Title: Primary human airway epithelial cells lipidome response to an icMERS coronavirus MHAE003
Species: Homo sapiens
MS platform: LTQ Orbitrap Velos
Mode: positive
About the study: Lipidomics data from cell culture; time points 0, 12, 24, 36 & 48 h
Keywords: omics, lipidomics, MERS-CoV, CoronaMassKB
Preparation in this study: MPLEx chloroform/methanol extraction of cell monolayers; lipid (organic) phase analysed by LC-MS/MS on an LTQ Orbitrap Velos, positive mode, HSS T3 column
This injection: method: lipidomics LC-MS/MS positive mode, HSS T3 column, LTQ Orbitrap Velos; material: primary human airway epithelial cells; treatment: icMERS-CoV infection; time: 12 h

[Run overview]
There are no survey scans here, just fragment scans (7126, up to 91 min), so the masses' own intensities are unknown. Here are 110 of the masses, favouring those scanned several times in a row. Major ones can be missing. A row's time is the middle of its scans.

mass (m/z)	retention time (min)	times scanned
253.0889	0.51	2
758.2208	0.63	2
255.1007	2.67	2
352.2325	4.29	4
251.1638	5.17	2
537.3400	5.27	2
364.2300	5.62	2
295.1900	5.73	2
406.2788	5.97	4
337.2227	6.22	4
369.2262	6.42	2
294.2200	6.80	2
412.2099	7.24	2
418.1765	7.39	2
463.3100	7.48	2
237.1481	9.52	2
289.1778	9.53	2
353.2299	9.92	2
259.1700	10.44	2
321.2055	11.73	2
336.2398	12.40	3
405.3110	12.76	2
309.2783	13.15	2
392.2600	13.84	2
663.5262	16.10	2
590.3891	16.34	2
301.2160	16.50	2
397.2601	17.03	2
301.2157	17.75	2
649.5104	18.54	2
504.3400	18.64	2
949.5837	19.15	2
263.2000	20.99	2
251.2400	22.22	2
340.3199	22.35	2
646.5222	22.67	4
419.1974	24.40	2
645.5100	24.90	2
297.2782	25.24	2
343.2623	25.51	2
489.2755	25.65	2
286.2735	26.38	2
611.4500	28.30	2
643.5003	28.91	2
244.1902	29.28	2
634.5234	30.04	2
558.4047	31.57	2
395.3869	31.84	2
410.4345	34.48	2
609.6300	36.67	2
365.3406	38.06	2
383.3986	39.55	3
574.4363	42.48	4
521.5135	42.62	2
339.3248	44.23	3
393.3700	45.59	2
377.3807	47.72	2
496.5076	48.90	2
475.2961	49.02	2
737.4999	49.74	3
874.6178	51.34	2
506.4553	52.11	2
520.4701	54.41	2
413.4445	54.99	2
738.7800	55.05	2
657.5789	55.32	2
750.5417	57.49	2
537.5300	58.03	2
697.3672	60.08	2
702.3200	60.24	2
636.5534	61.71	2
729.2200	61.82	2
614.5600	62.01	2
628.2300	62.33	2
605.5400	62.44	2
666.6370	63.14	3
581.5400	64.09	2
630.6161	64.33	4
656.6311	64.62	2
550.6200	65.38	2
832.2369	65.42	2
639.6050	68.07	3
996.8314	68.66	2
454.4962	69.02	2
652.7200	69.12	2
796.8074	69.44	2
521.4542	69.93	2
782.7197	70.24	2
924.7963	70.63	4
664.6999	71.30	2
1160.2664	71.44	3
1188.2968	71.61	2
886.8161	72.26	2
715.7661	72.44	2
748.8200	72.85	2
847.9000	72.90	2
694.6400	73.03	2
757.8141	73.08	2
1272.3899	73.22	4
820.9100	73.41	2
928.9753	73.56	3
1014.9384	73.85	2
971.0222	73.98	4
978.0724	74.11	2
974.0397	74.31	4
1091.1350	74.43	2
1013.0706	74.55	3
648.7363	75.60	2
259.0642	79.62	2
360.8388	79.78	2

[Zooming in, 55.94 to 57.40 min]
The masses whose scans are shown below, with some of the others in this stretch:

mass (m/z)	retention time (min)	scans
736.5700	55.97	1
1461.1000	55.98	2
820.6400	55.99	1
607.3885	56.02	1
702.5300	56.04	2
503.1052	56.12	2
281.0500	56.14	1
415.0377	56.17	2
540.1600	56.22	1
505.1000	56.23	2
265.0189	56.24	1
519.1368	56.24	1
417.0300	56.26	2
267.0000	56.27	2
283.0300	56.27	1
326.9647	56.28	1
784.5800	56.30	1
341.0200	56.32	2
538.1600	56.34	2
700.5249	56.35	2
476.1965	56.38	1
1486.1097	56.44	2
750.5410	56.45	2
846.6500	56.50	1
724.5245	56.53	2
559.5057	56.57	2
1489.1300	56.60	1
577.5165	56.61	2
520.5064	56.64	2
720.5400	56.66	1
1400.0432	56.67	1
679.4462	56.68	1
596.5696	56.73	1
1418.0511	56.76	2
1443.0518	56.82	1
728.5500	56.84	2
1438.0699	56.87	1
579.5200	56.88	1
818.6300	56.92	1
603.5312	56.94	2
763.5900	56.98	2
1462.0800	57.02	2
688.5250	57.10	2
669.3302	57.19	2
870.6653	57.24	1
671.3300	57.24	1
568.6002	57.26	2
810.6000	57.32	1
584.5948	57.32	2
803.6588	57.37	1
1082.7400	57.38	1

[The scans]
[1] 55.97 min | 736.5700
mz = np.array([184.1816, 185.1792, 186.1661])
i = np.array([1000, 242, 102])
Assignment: Best ion formula, uncertain: C43H78NO8+. A better scan would help confirm this.

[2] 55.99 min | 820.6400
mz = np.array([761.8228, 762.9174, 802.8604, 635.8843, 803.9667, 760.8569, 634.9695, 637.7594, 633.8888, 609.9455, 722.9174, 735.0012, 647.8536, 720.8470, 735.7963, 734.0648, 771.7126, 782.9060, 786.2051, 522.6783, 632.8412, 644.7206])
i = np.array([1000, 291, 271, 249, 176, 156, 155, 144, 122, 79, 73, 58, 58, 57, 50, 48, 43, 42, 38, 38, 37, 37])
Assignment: Best ion formula, uncertain: C45H91NO9P+. A better scan would help confirm this. Some main peaks are unassigned, so the spectrum may be mixed.

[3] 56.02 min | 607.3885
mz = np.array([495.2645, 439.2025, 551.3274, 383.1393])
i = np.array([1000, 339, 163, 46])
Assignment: Likely formula C38H55O4P ([M+H]+, ion C38H56O4P+). Likely class: Organic phosphoric acids and derivatives.
Possible structures for C38H55O4P [M+H]+ (probability): CC(C)(C)c1ccc(OP(=O)(Oc2ccc(C(C)(C)C)cc2C(C)(C)C)Oc2ccc(C(C)(C)C)cc2C(C)(C)C)cc1 (in silico) (0.16); (2-tert-butylphenyl) bis(2,4-ditert-butylphenyl) phosphate, CC(C)(C)c1ccc(OP(=O)(Oc2ccccc2C(C)(C)C)Oc2ccc(C(C)(C)C)cc2C(C)(C)C)c(C(C)(C)C)c1 (0.04); other (0.80)
Peak assignments: m/z 551.3274 C34H48O4P+ loss of C4H8; m/z 495.2645 C30H40O4P+; m/z 439.2025 C26H32O4P+; m/z 383.1393 C22H24O4P+

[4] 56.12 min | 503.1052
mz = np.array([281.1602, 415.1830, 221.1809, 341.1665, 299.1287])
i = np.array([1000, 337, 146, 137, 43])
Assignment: Reads as siloxane background ion. A better scan would help confirm this.

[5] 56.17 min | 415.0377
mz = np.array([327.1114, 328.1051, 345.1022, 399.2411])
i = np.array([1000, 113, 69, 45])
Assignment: Reads as inorganic or metal-containing ion. A better scan would help confirm this.

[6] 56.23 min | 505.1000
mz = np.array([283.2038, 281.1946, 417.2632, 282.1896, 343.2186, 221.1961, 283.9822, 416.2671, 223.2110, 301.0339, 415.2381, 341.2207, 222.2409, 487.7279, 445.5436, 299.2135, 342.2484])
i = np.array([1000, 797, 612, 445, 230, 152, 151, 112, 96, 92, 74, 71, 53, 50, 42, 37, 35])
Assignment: Reads as siloxane background ion. A better scan would help confirm this.

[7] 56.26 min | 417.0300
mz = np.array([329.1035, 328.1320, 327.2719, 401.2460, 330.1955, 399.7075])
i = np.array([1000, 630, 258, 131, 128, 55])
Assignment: Reads as inorganic or metal-containing ion. A better scan would help confirm this.

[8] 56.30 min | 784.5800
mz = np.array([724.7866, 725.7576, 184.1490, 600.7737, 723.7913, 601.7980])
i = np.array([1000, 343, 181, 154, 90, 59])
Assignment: Best ion formula, uncertain: C44H83NO8P+. Some main peaks are unassigned, so the spectrum may be mixed.

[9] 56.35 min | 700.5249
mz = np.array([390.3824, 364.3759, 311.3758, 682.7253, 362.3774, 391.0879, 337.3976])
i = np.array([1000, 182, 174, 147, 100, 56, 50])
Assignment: A weak lead: PE 34:1, C39H76NO8P, [M+H-H2O]+.
Peak assignments: m/z 362.3774 C25H48N+

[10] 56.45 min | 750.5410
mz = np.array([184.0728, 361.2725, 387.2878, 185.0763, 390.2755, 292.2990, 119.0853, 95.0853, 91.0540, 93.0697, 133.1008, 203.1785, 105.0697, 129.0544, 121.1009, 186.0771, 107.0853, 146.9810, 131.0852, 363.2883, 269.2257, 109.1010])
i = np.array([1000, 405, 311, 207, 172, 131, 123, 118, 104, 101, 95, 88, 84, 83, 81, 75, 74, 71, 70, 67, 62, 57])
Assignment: The ion is C43H77NO7P+. Likely class: Glycerophospholipids.
Peak assignments: m/z 387.2878 C25H39O3+; m/z 363.2883 C23H39O3+; m/z 361.2725 C23H37O3+; m/z 292.2990 C20H38N+; m/z 269.2257 C20H29+; m/z 203.1785 C15H23+; m/z 184.0728 C5H15NO4P+; m/z 133.1008 C10H13+; m/z 131.0852 C10H11+; m/z 129.0544 C6H9O3+; m/z 121.1009 C9H13+; m/z 119.0853 C9H11+; m/z 109.1010 C8H13+; m/z 107.0853 C8H11+; m/z 105.0697 C8H9+; m/z 95.0853 C7H11+; m/z 93.0697 C7H9+; m/z 91.0540 C7H7+

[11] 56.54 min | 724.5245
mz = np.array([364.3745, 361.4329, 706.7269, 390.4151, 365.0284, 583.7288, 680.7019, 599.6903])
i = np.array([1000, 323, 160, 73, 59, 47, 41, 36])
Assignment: Best ion formula, uncertain: C41H75NO7P+. Some main peaks are unassigned, so the spectrum may be mixed.

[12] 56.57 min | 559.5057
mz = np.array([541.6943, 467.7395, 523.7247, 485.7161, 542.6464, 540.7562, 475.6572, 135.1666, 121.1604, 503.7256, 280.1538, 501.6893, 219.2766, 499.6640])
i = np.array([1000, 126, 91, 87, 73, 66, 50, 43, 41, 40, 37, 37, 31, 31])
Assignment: The ion is C37H67O3+. Another ion of the same compound would help confirm this. Some main peaks are unassigned, so the spectrum may be mixed.

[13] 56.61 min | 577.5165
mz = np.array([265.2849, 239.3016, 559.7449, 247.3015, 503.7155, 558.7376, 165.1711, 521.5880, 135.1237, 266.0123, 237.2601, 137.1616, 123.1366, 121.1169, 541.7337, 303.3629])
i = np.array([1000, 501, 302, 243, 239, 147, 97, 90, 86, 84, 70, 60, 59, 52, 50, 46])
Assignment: The ion is C37H69O4+. A better scan would help confirm this.

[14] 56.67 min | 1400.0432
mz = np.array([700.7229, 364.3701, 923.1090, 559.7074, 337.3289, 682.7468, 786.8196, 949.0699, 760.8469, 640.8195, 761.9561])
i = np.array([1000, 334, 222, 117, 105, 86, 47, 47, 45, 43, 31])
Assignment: Best ion formula, uncertain: C78H149N2O14P2+. Another ion of the same compound would help confirm this. Some main peaks are unassigned, so the spectrum may be mixed.

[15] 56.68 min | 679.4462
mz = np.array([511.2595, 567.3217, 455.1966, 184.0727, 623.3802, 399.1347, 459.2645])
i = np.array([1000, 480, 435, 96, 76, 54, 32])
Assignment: Likely formula C42H63O5P ([M+H]+, ion C42H64O5P+). Likely class: Organic phosphoric acids and derivatives.
Peak assignments: m/z 623.3802 C38H56O5P+ loss of C4H8; m/z 567.3217 C34H48O5P+; m/z 511.2595 C30H40O5P+; m/z 455.1966 C26H32O5P+; m/z 399.1347 C22H24O5P+

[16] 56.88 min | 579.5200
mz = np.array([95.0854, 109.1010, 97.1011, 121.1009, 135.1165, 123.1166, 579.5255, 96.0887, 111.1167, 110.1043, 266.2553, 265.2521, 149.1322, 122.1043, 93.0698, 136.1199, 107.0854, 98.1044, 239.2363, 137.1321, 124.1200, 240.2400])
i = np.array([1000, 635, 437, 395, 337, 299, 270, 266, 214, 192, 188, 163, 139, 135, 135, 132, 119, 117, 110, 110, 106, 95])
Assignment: Small ions: 149.1322 C11H17+, 137.1321 C10H17+, 135.1165 C10H15+, 123.1166 C9H15+, 121.1009 C9H13+, 111.1167 C8H15+, 109.1010 C8H13+, 107.0854 C8H11+, 97.1011 C7H13+, 95.0854 C7H11+, 93.0698 C7H9+.

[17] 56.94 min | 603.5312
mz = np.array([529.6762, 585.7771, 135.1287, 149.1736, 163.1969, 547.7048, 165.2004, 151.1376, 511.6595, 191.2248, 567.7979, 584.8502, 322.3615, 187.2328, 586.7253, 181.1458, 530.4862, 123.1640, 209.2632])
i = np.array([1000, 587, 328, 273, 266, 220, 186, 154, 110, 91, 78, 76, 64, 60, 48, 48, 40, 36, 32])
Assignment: The ion is C39H71O4+. A better scan would help confirm this.

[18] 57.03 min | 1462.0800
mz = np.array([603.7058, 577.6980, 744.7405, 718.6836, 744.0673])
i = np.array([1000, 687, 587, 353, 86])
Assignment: Best ion formula, uncertain: C78H156N2NaO16P2+. Another ion of the same compound would help confirm this. Some main peaks are unassigned, so the spectrum may be mixed.

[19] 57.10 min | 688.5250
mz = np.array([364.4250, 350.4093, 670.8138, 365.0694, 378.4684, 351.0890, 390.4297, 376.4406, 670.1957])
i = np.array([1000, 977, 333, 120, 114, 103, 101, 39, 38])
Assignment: The ion is C38H75NO7P+. A better scan would help confirm this. Some main peaks are unassigned, so the spectrum may be mixed.

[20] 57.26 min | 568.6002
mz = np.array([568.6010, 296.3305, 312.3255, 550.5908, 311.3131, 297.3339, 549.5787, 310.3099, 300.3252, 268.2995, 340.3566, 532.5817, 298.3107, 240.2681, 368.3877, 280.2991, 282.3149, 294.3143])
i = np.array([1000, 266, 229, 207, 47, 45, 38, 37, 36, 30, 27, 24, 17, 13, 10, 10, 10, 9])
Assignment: Likely formula C37H77NO2 ([M+H]+, ion C37H78NO2+).
Possible structures for C37H77NO2 [M+H]+ (probability): 1-[2-hydroxyoctadecyl(methyl)amino]octadecan-2-ol, CCCCCCCCCCCCCCCCC(O)CN(C)CC(O)CCCCCCCCCCCCCCCC (0.41); CCCCCCCCCCCCCCCCCC[N+](C)([O-])CC(O)CCCCCCCCCCCCCCCC (in silico) (0.06); other (0.53)
Peak assignments: m/z 568.6010 C37H78NO2+ precursor; m/z 550.5908 C37H76NO+ loss of H2O; m/z 532.5817 C37H74N+ loss of 2 H2O; m/z 340.3566 C22H46NO+; m/z 312.3255 C20H42NO+; m/z 310.3099 C20H40NO+; m/z 300.3252 C19H42NO+; m/z 298.3107 C19H40NO+; m/z 296.3305 C20H42N+; m/z 268.2995 C18H38N+; m/z 240.2681 C16H34N+

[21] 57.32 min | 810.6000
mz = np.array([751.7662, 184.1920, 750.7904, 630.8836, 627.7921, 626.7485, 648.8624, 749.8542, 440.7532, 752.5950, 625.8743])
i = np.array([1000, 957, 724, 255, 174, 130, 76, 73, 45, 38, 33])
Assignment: Best ion formula, uncertain: C46H85NO8P+. Some main peaks are unassigned, so the spectrum may be mixed.

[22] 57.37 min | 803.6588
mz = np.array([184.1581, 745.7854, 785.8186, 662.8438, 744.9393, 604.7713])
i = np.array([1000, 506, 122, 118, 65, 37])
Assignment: Best ion formula, uncertain: C45H92N2O7P+. A better scan would help confirm this.

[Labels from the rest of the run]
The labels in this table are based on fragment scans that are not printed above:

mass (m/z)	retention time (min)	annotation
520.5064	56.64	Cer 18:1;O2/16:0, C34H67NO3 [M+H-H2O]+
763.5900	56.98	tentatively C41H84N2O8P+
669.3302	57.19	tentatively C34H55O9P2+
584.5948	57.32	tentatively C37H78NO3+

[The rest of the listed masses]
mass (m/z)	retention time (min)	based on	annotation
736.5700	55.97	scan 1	tentatively C43H78NO8+
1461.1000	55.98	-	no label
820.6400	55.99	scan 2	tentatively C45H91NO9P+ (the spectrum may be mixed)
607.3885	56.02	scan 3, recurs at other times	probably C38H55O4P [M+H]+ (perhaps background, or a peak's tail)
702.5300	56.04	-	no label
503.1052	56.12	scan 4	probably a siloxane background ion
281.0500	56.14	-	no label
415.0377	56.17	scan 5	probably an inorganic or metal-containing ion
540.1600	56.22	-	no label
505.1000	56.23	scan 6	probably a siloxane background ion
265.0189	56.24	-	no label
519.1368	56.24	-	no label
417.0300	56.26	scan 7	probably an inorganic or metal-containing ion
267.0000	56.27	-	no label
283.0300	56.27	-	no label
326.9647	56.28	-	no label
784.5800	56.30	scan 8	tentatively C44H83NO8P+ (the spectrum may be mixed)
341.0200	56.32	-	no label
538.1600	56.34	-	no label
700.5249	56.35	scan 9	tentatively PE 34:1, C39H76NO8P [M+H-H2O]+
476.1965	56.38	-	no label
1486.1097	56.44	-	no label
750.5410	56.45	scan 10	C43H77NO7P+
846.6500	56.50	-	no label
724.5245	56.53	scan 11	tentatively C41H75NO7P+ (the spectrum may be mixed)
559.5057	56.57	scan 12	probably C37H67O3+ (the spectrum may be mixed)
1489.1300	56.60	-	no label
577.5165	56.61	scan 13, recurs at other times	probably C37H69O4+ (perhaps background, or a peak's tail)
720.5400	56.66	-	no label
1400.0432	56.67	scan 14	tentatively C78H149N2O14P2+ (the spectrum may be mixed)
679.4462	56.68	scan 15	probably C42H63O5P [M+H]+
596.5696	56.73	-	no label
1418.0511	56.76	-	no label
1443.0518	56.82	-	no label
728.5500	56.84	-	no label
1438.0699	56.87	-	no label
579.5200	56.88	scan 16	no label
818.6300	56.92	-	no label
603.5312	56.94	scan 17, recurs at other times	probably C39H71O4+ (perhaps background, or a peak's tail)
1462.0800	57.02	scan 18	tentatively C78H156N2NaO16P2+ (the spectrum may be mixed)
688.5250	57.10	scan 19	probably C38H75NO7P+ (the spectrum may be mixed)
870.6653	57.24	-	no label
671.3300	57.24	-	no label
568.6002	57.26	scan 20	probably C37H77NO2 [M+H]+
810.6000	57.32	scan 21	tentatively C46H85NO8P+ (the spectrum may be mixed)
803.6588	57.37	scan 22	tentatively C45H92N2O7P+
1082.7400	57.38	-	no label